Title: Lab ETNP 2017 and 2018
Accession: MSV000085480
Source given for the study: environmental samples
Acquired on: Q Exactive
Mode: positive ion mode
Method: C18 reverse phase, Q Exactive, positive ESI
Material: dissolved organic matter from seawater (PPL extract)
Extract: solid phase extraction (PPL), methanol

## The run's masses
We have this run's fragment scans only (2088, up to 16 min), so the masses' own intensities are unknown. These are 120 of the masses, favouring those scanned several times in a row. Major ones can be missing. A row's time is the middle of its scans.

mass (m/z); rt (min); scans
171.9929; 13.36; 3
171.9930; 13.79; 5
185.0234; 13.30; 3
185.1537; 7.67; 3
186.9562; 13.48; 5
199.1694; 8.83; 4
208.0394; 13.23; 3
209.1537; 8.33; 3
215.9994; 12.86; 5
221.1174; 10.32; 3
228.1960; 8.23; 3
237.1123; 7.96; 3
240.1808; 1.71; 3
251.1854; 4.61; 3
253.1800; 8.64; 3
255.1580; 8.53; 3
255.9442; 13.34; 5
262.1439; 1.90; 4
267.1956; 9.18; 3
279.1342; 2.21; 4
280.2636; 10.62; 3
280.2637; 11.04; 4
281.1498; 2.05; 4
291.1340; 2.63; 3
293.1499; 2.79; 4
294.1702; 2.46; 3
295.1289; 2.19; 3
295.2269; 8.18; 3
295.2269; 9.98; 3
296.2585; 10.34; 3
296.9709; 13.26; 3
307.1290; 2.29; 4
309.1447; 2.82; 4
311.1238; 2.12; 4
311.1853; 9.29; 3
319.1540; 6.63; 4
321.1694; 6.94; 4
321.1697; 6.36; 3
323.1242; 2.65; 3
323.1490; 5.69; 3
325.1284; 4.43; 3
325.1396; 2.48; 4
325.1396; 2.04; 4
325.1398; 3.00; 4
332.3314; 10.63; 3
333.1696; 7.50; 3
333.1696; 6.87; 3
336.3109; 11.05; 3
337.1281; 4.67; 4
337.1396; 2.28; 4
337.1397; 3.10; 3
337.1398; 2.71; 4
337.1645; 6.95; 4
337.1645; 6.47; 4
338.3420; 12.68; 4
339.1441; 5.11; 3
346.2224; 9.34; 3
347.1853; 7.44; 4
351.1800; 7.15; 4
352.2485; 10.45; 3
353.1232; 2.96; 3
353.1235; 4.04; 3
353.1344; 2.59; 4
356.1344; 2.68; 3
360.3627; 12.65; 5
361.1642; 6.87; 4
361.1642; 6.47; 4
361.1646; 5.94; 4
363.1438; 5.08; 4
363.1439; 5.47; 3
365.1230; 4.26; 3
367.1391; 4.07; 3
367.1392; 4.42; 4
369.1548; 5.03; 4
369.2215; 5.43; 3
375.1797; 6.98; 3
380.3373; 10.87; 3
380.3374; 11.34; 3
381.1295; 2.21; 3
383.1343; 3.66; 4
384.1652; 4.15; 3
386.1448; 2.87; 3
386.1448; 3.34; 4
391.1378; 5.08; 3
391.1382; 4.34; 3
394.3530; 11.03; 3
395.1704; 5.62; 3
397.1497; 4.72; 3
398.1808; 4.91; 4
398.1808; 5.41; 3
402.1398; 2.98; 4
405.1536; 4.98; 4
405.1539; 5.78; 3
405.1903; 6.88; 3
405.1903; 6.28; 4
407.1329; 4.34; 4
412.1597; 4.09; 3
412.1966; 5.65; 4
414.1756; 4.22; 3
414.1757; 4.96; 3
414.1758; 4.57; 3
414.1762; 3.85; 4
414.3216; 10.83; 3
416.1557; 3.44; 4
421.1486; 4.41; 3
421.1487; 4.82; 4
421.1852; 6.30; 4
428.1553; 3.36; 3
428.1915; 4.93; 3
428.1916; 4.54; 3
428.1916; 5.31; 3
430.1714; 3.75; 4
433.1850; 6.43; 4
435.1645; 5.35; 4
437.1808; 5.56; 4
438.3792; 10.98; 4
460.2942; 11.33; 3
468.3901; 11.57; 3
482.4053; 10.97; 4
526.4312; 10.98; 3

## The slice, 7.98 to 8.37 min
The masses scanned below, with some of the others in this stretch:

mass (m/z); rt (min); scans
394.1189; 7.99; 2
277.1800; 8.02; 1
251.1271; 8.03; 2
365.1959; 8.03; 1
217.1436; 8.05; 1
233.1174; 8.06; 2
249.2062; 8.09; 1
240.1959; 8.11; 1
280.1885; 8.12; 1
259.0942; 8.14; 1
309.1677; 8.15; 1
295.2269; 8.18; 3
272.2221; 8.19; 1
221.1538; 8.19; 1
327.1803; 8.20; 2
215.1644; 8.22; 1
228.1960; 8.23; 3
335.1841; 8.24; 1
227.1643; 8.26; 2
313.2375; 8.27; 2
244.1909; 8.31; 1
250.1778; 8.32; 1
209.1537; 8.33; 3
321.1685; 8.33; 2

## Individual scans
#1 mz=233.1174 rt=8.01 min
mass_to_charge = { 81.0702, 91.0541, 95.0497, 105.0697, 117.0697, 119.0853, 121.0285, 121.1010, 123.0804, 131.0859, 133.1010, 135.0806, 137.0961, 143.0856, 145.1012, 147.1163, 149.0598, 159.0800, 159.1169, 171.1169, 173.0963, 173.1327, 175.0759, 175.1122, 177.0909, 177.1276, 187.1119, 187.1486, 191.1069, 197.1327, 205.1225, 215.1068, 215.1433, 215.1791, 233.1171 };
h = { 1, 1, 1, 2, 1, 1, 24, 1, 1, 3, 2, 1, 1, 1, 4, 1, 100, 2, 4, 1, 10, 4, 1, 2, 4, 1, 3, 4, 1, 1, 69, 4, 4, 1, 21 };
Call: Ion formula C14H17O3+; adduct and structure open. Class: Organooxygen compounds.
Assigned peaks: m/z 121.0285 C7H5O2+; m/z 149.0598 C9H9O2+ loss of C5H8O; m/z 173.0963 C12H13O+ loss of C2H4O2; m/z 177.0909 C11H13O2+ loss of C3H4O; m/z 205.1225 C13H17O2+ loss of CO; m/z 233.1171 precursor

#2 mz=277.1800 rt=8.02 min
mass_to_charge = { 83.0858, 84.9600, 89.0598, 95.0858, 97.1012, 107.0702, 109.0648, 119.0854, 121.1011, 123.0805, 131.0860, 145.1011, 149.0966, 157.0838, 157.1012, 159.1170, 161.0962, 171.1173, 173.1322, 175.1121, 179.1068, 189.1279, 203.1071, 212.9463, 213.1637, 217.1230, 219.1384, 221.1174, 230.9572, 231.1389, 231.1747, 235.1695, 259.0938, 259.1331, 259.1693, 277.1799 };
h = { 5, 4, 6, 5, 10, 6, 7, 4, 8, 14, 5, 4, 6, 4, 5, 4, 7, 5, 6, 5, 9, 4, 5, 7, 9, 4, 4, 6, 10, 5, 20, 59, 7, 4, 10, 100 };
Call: Ion formula C17H25O3+; adduct and structure open.
Assigned peaks: m/z 83.0858 C6H11+; m/z 95.0858 C7H11+; m/z 97.1012 C7H13+; m/z 107.0702 C4H11O3+; m/z 109.0648 C7H9O+; m/z 119.0854 C9H11+; m/z 121.1011 C9H13+; m/z 123.0805 C8H11O+; m/z 131.0860 C10H11+; m/z 145.1011 C11H13+; m/z 149.0966 C10H13O+; m/z 157.1012 C12H13+; m/z 159.1170 C12H15+; m/z 161.0962 C11H13O+; m/z 171.1173 C13H15+; m/z 173.1322 C13H17+; m/z 175.1121 C12H15O+; m/z 179.1068 C11H15O2+ loss of C6H10O; m/z 189.1279 C13H17O+ loss of C4H8O2; m/z 203.1071 C13H15O2+ loss of C4H10O; m/z 213.1637 C16H21+ loss of CH2O2 + H2O; m/z 217.1230 C14H17O2+ loss of C3H8O; m/z 219.1384 C14H19O2+ loss of C3H6O; m/z 221.1174 C13H17O3+ loss of C4H8; m/z 231.1389 C15H19O2+ loss of C2H6O; m/z 231.1747 C16H23O+ loss of CH2O2; m/z 235.1695 C15H23O2+ loss of C2H2O; m/z 259.1693 C17H23O2+ loss of H2O; m/z 277.1799 precursor

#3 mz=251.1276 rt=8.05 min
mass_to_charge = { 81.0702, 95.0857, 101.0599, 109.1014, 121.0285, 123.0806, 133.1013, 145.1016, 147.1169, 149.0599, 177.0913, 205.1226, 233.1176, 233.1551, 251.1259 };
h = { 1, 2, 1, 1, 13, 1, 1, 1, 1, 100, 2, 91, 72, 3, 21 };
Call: C14H19O4+; most likely C14H18O4 as [M+H]+. No structure assigned. Class: Organooxygen compounds.
Assigned peaks: m/z 121.0285 C7H5O2+; m/z 149.0599 C9H9O2+; m/z 205.1226 C13H17O2+ loss of CH2O2; m/z 233.1176 C14H17O3+ loss of H2O; m/z 251.1259 precursor
Possible structures for C14H18O4 [M+H]+ (probability): 5-(4-ethoxyphenyl)-3-methyl-5-oxopentanoic acid, CCOc1ccc(C(=O)CC(C)CC(=O)O)cc1 (0.22); 6-(4-ethoxyphenyl)-6-oxohexanoic acid, CCOc1ccc(C(=O)CCCCC(=O)O)cc1 (0.17); other (0.61)

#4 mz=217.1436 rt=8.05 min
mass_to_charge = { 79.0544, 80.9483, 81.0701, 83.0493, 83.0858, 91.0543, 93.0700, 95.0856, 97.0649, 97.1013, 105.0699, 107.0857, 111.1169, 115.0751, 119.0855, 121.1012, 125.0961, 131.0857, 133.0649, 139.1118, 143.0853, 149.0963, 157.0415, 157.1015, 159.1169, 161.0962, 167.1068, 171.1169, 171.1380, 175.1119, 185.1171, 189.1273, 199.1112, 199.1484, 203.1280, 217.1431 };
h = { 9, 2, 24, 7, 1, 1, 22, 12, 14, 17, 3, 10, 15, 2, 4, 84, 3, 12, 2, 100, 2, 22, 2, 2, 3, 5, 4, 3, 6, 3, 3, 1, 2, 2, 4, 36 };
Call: C11H20O4, seen as [M+H]+. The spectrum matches 10-Methoxy-10-oxodecanoic acid, COC(=O)CCCCCCCCC(=O)O (MSI level 2). Class: Organic acids and derivatives / Hydroxy acids and derivatives.
Assigned peaks: m/z 79.0544 C6H7+; m/z 81.0701 C6H9+; m/z 83.0493 C5H7O+; m/z 83.0858 C6H11+; m/z 91.0543 C7H7+; m/z 93.0700 C7H9+; m/z 95.0856 C7H11+; m/z 97.0649 C6H9O+; m/z 97.1013 C7H13+; m/z 105.0699 C8H9+; m/z 107.0857 C8H11+; m/z 111.1169 C8H15+; m/z 115.0751 C6H11O2+; m/z 119.0855 C9H11+; m/z 121.1012 C9H13+; m/z 131.0857 C10H11+; m/z 139.1118 C9H15O+ loss of C2H6O3; m/z 149.0963 C10H13O+; m/z 167.1068 C10H15O2+; m/z 171.1380 C10H19O2+ loss of CH2O2; m/z 185.1171 C10H17O3+ loss of CH4O; m/z 203.1280 C10H19O4+ loss of CH2; m/z 217.1431 precursor

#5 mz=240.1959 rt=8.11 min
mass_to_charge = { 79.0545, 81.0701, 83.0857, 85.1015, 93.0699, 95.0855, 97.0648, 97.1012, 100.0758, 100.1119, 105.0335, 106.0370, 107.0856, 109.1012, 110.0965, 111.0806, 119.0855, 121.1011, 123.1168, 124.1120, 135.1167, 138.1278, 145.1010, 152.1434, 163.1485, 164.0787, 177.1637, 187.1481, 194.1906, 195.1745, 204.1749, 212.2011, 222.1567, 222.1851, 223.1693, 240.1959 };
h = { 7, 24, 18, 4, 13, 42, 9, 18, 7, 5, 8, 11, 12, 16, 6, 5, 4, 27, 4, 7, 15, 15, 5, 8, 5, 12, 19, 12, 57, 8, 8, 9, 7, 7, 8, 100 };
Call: Ion formula C14H26NO2+; adduct and structure open.
Assigned peaks: m/z 79.0545 C6H7+; m/z 81.0701 C6H9+; m/z 83.0857 C6H11+; m/z 85.1015 C6H13+; m/z 93.0699 C7H9+; m/z 95.0855 C7H11+; m/z 97.0648 C6H9O+; m/z 97.1012 C7H13+; m/z 100.0758 C5H10NO+; m/z 100.1119 C6H14N+; m/z 105.0335 C7H5O+; m/z 107.0856 C8H11+; m/z 109.1012 C8H13+; m/z 110.0965 C7H12N+; m/z 111.0806 C7H11O+; m/z 119.0855 C9H11+; m/z 121.1011 C9H13+; m/z 123.1168 C9H15+; m/z 124.1120 C8H14N+; m/z 135.1167 C10H15+; m/z 138.1278 C9H16N+; m/z 145.1010 C11H13+; m/z 152.1434 C10H18N+ loss of C4H8O2; m/z 163.1485 C12H19+ loss of C2H7NO2; m/z 177.1637 C13H21+ loss of CH5NO2; m/z 187.1481 C14H19+ loss of 2 H2O + NH3; m/z 194.1906 C13H24N+ loss of CH2O2; m/z 195.1745 C13H23O+ loss of CH3NO; m/z 204.1749 C14H22N+ loss of 2 H2O; m/z 212.2011 C13H26NO+ loss of CO; m/z 222.1851 C14H24NO+ loss of H2O; m/z 223.1693 C14H23O2+ loss of NH3; m/z 240.1959 precursor
Possible structures (probability): 14-amino-14-oxotetradecanoic acid, NC(=O)CCCCCCCCCCCCC(=O)O as [M+H-H2O]+ (in silico) (0.11); azacyclopentadecane-2,15-dione, O=C1CCCCCCCCCCCCC(=O)N1 as [M+H]+ (0.09); 13-cyanotridecanoic acid, N#CCCCCCCCCCCCCC(=O)O as [M+H]+ (0.05); other (0.75)

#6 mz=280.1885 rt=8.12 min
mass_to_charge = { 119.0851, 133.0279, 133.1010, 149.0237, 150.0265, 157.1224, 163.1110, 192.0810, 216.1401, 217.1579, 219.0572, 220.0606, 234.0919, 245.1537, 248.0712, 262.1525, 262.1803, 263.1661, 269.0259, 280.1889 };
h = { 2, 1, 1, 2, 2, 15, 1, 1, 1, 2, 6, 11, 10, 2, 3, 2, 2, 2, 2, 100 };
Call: Ion formula C14H27NNaO3+; adduct and structure open. This ion alone may not settle the call.

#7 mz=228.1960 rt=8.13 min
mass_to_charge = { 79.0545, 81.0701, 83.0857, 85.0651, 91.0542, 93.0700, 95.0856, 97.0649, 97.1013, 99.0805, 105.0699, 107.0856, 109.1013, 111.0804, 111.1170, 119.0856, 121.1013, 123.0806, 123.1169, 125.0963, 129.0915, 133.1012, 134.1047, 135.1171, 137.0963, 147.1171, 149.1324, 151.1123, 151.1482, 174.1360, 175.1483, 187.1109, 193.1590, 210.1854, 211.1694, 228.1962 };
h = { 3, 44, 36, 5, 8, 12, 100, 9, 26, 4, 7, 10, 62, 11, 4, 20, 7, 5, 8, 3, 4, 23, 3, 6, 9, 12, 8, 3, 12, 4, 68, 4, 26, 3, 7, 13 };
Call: Ion formula C13H26NO2+; adduct and structure open. Class: Fatty Acyls.
Assigned peaks: m/z 81.0701 C6H9+; m/z 83.0857 C6H11+; m/z 85.0651 C5H9O+; m/z 91.0542 C7H7+; m/z 93.0700 C7H9+; m/z 95.0856 C7H11+; m/z 97.0649 C6H9O+; m/z 97.1013 C7H13+; m/z 105.0699 C8H9+; m/z 107.0856 C8H11+; m/z 109.1013 C8H13+; m/z 111.0804 C7H11O+; m/z 119.0856 C9H11+; m/z 121.1013 C9H13+; m/z 123.0806 C8H11O+; m/z 123.1169 C9H15+; m/z 129.0915 C7H13O2+ loss of C6H13N; m/z 133.1012 C10H13+; m/z 135.1171 C10H15+; m/z 147.1171 C11H15+; m/z 149.1324 C11H17+; m/z 151.1482 C11H19+ loss of C2H7NO2; m/z 175.1483 C13H19+ loss of 2 H2O + NH3; m/z 193.1590 C13H21O+ loss of H2O + NH3; m/z 211.1694 C13H23O2+ loss of NH3; m/z 228.1962 precursor

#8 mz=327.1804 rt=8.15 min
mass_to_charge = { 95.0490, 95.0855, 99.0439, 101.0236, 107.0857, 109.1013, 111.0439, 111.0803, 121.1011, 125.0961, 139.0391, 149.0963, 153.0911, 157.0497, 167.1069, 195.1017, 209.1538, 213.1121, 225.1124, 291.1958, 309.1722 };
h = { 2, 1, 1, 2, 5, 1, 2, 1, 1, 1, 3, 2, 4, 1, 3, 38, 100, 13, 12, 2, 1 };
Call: Tentative composition C17H27O6+.
Assigned peaks: m/z 107.0857 C8H11+; m/z 195.1017 C11H15O3+; m/z 209.1538 C13H21O2+; m/z 213.1121 C11H17O4+; m/z 225.1124 C12H17O4+

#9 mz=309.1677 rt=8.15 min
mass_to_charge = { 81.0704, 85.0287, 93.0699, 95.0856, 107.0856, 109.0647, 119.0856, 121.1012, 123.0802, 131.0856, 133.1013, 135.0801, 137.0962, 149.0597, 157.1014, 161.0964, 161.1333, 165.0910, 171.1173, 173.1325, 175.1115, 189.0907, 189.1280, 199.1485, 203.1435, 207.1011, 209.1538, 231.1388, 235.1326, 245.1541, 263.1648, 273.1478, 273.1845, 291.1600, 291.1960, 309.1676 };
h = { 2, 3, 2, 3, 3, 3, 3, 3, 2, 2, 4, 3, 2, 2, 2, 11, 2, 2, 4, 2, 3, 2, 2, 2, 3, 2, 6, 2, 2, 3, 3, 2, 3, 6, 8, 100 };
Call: C15H26NaO5+; most likely C15H26O5 as [M+Na]+. No structure assigned. This ion alone may not settle the call.
Assigned peaks: m/z 81.0704 C6H9+; m/z 85.0287 C4H5O2+; m/z 93.0699 C7H9+; m/z 95.0856 C7H11+; m/z 107.0856 C8H11+; m/z 109.0647 C7H9O+; m/z 119.0856 C9H11+; m/z 121.1012 C9H13+; m/z 123.0802 C8H11O+; m/z 131.0856 C10H11+; m/z 133.1013 C10H13+; m/z 135.0801 C9H11O+; m/z 137.0962 C9H13O+; m/z 149.0597 C9H9O2+; m/z 157.1014 C12H13+; m/z 161.0964 C11H13O+; m/z 161.1333 C12H17+; m/z 165.0910 C10H13O2+; m/z 171.1173 C13H15+; m/z 173.1325 C13H17+; m/z 175.1115 C12H15O+; m/z 189.0907 C12H13O2+; m/z 189.1280 C13H17O+; m/z 203.1435 C14H19O+; m/z 207.1011 C12H15O3+; m/z 209.1538 C13H21O2+; m/z 231.1388 C15H19O2+; m/z 235.1326 C14H19O3+; m/z 309.1676 precursor

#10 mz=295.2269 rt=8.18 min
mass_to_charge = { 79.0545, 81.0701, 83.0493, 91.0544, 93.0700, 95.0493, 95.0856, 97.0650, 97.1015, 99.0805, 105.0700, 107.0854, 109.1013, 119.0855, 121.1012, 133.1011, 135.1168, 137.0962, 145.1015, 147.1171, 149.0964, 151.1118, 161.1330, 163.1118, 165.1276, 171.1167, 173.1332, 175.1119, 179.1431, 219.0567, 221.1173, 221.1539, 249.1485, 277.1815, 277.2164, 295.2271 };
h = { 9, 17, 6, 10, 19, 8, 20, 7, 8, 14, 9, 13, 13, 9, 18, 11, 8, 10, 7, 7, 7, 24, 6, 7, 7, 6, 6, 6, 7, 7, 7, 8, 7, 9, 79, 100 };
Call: Ion formula C18H31O3+; adduct and structure open.
Assigned peaks: m/z 79.0545 C6H7+; m/z 81.0701 C6H9+; m/z 83.0493 C5H7O+; m/z 91.0544 C7H7+; m/z 93.0700 C7H9+; m/z 95.0493 C6H7O+; m/z 95.0856 C7H11+; m/z 97.0650 C6H9O+; m/z 97.1015 C7H13+; m/z 99.0805 C6H11O+; m/z 105.0700 C8H9+; m/z 107.0854 C8H11+; m/z 109.1013 C8H13+; m/z 119.0855 C9H11+; m/z 121.1012 C9H13+; m/z 133.1011 C10H13+; m/z 135.1168 C10H15+; m/z 137.0962 C9H13O+; m/z 145.1015 C11H13+; m/z 147.1171 C11H15+; m/z 149.0964 C10H13O+; m/z 151.1118 C10H15O+; m/z 161.1330 C12H17+; m/z 163.1118 C11H15O+; m/z 165.1276 C11H17O+; m/z 179.1431 C12H19O+; m/z 221.1539 C14H21O2+ loss of C4H10O; m/z 277.2164 C18H29O2+ loss of H2O; m/z 295.2271 precursor

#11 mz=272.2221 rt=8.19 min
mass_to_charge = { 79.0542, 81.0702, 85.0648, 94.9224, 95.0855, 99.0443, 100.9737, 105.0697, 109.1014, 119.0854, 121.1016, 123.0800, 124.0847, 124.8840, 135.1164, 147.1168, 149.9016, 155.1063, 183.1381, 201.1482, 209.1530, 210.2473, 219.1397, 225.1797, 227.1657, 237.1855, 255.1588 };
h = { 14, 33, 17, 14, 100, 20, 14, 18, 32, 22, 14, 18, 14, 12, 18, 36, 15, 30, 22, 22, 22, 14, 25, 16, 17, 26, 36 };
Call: Ion formula C15H30NO3+; adduct and structure open.
Assigned peaks: m/z 79.0542 C6H7+; m/z 81.0702 C6H9+; m/z 85.0648 C5H9O+; m/z 95.0855 C7H11+; m/z 99.0443 C5H7O2+; m/z 105.0697 C8H9+; m/z 109.1014 C8H13+; m/z 119.0854 C9H11+; m/z 121.1016 C9H13+; m/z 123.0800 C8H11O+; m/z 135.1164 C10H15+; m/z 147.1168 C11H15+; m/z 155.1063 C9H15O2+; m/z 183.1381 C11H19O2+ loss of C4H11NO; m/z 201.1482 C11H21O3+ loss of C4H9N; m/z 209.1530 C13H21O2+; m/z 237.1855 C15H25O2+ loss of H2O + NH3
Possible structures for C15H26O3 [M+NH4]+ (probability): 4-hydroxybut-2-enyl undec-10-enoate, C=CCCCCCCCCC(=O)OCC=CCO (0.19); other (0.81)

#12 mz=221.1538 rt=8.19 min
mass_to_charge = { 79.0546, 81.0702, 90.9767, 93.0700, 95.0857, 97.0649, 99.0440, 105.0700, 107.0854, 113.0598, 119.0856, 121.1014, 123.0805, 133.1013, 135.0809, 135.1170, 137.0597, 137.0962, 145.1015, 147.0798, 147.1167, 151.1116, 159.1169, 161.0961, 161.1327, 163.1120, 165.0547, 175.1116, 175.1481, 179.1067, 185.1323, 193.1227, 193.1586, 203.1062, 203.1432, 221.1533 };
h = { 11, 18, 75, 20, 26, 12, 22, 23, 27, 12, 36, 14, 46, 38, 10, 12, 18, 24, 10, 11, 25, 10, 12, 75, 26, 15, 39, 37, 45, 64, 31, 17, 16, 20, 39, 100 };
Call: Ion formula C14H21O2+; adduct and structure open.
Assigned peaks: m/z 79.0546 C6H7+; m/z 81.0702 C6H9+; m/z 93.0700 C7H9+; m/z 95.0857 C7H11+; m/z 97.0649 C6H9O+; m/z 99.0440 C5H7O2+; m/z 105.0700 C8H9+; m/z 107.0854 C8H11+; m/z 113.0598 C6H9O2+; m/z 119.0856 C9H11+; m/z 121.1014 C9H13+; m/z 123.0805 C8H11O+ loss of C6H10O; m/z 133.1013 C10H13+ loss of C4H8O2; m/z 135.0809 C9H11O+ loss of C5H10O; m/z 135.1170 C10H15+ loss of C4H6O2; m/z 137.0597 C8H9O2+ loss of C6H12; m/z 137.0962 C9H13O+ loss of C5H8O; m/z 145.1015 C11H13+ loss of C3H8O2; m/z 147.0798 C10H11O+ loss of C4H10O; m/z 147.1167 C11H15+ loss of C3H6O2; m/z 151.1116 C10H15O+ loss of C4H6O; m/z 159.1169 C12H15+ loss of C2H6O2; m/z 161.0961 C11H13O+ loss of C3H8O; m/z 161.1327 C12H17+ loss of C2H4O2; m/z 163.1120 C11H15O+ loss of C3H6O; m/z 175.1116 C12H15O+ loss of C2H6O; m/z 175.1481 C13H19+ loss of CH2O2; m/z 179.1067 C11H15O2+ loss of C3H6; m/z 185.1323 C14H17+ loss of 2 H2O; m/z 193.1227 C12H17O2+ loss of C2H4; m/z 193.1586 C13H21O+ loss of CO; m/z 203.1432 C14H19O+ loss of H2O; m/z 221.1533 precursor

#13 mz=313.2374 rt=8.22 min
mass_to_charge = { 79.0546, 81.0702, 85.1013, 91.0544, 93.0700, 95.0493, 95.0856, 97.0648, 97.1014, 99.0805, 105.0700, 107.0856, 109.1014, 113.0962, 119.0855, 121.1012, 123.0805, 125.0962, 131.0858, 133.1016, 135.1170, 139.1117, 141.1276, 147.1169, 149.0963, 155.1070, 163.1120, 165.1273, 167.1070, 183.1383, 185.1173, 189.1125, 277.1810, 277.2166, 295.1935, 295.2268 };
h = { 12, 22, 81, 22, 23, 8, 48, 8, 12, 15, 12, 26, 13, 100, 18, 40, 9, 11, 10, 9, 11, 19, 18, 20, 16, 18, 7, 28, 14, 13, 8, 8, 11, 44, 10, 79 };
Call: Ion formula C18H33O4+; adduct and structure open.
Assigned peaks: m/z 79.0546 C6H7+; m/z 81.0702 C6H9+; m/z 85.1013 C6H13+; m/z 91.0544 C7H7+; m/z 93.0700 C7H9+; m/z 95.0493 C6H7O+; m/z 95.0856 C7H11+; m/z 97.0648 C6H9O+; m/z 97.1014 C7H13+; m/z 99.0805 C6H11O+; m/z 105.0700 C8H9+; m/z 107.0856 C8H11+; m/z 109.1014 C8H13+; m/z 113.0962 C7H13O+; m/z 119.0855 C9H11+; m/z 121.1012 C9H13+; m/z 123.0805 C8H11O+; m/z 125.0962 C8H13O+; m/z 131.0858 C10H11+; m/z 133.1016 C10H13+; m/z 135.1170 C10H15+; m/z 139.1117 C9H15O+; m/z 141.1276 C9H17O+; m/z 147.1169 C11H15+; m/z 149.0963 C10H13O+; m/z 155.1070 C9H15O2+; m/z 163.1120 C11H15O+; m/z 165.1273 C11H17O+; m/z 167.1070 C10H15O2+; m/z 183.1383 C11H19O2+; m/z 185.1173 C10H17O3+; m/z 189.1125 C9H17O4+; m/z 277.2166 C18H29O2+ loss of 2 H2O; m/z 295.2268 C18H31O3+ loss of H2O
Possible structures for C18H32O4 [M+H]+ (probability): 10,12-dioxooctadecanoic acid, CCCCCCC(=O)CC(=O)CCCCCCCCC(=O)O (0.13); other (0.87)

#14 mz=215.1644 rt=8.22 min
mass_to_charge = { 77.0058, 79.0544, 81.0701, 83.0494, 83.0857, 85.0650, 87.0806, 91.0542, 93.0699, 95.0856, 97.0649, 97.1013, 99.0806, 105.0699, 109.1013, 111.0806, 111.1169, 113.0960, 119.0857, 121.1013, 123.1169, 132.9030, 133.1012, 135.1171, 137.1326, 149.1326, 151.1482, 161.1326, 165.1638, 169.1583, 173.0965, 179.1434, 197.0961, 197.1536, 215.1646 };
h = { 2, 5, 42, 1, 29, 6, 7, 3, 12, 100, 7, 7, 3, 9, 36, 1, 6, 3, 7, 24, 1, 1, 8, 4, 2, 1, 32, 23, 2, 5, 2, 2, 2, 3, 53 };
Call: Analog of 3-Hydroxydecanoic acid (CCCCCCCC(O)CC(=O)O); mass difference +26.0157, +C2H2. So [M+H]+ of C12H22O3. Treat the relationship as a lead only.
Assigned peaks: m/z 79.0544 C6H7+; m/z 81.0701 C6H9+; m/z 83.0494 C5H7O+; m/z 83.0857 C6H11+; m/z 85.0650 C5H9O+; m/z 87.0806 C5H11O+; m/z 91.0542 C7H7+; m/z 93.0699 C7H9+; m/z 95.0856 C7H11+; m/z 97.0649 C6H9O+; m/z 97.1013 C7H13+; m/z 99.0806 C6H11O+; m/z 105.0699 C8H9+; m/z 109.1013 C8H13+; m/z 111.0806 C7H11O+; m/z 111.1169 C8H15+; m/z 113.0960 C7H13O+; m/z 119.0857 C9H11+; m/z 121.1013 C9H13+; m/z 133.1012 C10H13+; m/z 135.1171 C10H15+; m/z 137.1326 C10H17+ loss of C2H6O3; m/z 161.1326 C12H17+ loss of 3 H2O; m/z 179.1434 C12H19O+ loss of 2 H2O; m/z 215.1646 precursor

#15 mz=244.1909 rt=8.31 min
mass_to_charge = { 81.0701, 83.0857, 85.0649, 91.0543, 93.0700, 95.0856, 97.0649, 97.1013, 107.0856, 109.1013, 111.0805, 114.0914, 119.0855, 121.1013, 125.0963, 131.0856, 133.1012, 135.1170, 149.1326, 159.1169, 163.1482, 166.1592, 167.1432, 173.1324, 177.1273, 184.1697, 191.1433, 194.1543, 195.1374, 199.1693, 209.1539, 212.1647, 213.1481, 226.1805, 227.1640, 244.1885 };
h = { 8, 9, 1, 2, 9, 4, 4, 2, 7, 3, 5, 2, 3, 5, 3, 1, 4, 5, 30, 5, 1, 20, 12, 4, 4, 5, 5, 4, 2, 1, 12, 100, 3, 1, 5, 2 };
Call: Ion formula C13H26NO3+; adduct and structure open. Class: Fatty Acyls.
Assigned peaks: m/z 81.0701 C6H9+; m/z 83.0857 C6H11+; m/z 93.0700 C7H9+; m/z 95.0856 C7H11+; m/z 97.0649 C6H9O+; m/z 107.0856 C8H11+; m/z 111.0805 C7H11O+; m/z 121.1013 C9H13+; m/z 135.1170 C10H15+; m/z 149.1326 C11H17+; m/z 159.1169 C12H15+; m/z 166.1592 C11H20N+ loss of C2H6O3; m/z 167.1432 C11H19O+ loss of C2H7NO2; m/z 184.1697 C11H22NO+ loss of C2H4O2; m/z 191.1433 C13H19O+ loss of 2 H2O + NH3; m/z 194.1543 C12H20NO+; m/z 209.1539 C13H21O2+ loss of H2O + NH3; m/z 212.1647 C12H22NO2+ loss of CH4O; m/z 227.1640 C13H23O3+ loss of NH3; m/z 244.1885 precursor

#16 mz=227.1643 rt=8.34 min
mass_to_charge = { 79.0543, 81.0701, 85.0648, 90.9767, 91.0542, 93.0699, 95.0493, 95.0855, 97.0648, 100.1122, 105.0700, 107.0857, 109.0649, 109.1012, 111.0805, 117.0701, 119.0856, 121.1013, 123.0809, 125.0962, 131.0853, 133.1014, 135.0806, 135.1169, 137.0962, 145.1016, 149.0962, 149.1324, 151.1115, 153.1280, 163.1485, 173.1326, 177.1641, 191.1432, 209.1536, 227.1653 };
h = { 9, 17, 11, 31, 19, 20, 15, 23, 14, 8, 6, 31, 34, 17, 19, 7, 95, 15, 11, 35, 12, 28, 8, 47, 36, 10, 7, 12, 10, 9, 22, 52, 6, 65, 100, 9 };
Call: Ion formula C13H23O3+; adduct and structure open.
Assigned peaks: m/z 79.0543 C6H7+; m/z 81.0701 C6H9+; m/z 85.0648 C5H9O+; m/z 91.0542 C7H7+; m/z 93.0699 C7H9+; m/z 95.0493 C6H7O+; m/z 95.0855 C7H11+; m/z 97.0648 C6H9O+; m/z 105.0700 C8H9+; m/z 107.0857 C8H11+; m/z 109.0649 C7H9O+; m/z 109.1012 C8H13+; m/z 111.0805 C7H11O+; m/z 117.0701 C9H9+; m/z 119.0856 C9H11+; m/z 121.1013 C9H13+; m/z 123.0809 C8H11O+; m/z 125.0962 C8H13O+; m/z 131.0853 C10H11+; m/z 133.1014 C10H13+; m/z 135.1169 C10H15+ loss of C3H8O3; m/z 137.0962 C9H13O+ loss of C4H10O2; m/z 145.1016 C11H13+; m/z 149.0962 C10H13O+; m/z 149.1324 C11H17+ loss of C2H6O3; m/z 151.1115 C10H15O+ loss of C3H8O2; m/z 153.1280 C10H17O+ loss of C3H6O2; m/z 163.1485 C12H19+ loss of CH2O2 + H2O; m/z 173.1326 C13H17+ loss of 3 H2O; m/z 191.1432 C13H19O+ loss of 2 H2O; m/z 209.1536 C13H21O2+ loss of H2O; m/z 227.1653 precursor

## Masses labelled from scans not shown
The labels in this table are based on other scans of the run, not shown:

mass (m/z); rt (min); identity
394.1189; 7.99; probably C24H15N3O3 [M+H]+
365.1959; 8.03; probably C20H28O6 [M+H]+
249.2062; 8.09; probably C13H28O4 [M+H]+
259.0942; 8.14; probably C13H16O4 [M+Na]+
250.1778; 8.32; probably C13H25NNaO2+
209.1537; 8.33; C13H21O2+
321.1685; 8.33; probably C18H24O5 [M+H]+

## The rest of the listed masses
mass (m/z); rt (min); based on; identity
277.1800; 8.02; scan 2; C17H25O3+
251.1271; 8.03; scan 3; probably C14H18O4 [M+H]+
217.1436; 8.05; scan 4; putatively 10-Methoxy-10-oxodecanoic acid, C11H20O4 [M+H]+, usually a lab contaminant
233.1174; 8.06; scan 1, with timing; probably [M+H-H2O]+ of the molecule that gives 251.1271 (C14H18O4)
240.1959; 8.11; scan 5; C14H26NO2+
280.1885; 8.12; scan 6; probably C14H27NNaO3+
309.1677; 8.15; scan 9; probably C15H26O5 [M+Na]+
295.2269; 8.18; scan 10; C18H31O3+
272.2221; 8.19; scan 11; C15H30NO3+
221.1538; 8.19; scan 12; C14H21O2+
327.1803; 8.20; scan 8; tentatively C17H27O6+
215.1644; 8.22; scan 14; probably C12H22O3 [M+H]+
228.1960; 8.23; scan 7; C13H26NO2+
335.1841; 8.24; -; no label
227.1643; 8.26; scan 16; C13H23O3+
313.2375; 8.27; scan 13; C18H33O4+
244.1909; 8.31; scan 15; C13H26NO3+

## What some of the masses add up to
- At 8.03 min, 2 masses probably come from one molecule, C14H18O4: 251.1271 [M+H]+ and 233.1174 [M+H-H2O]+.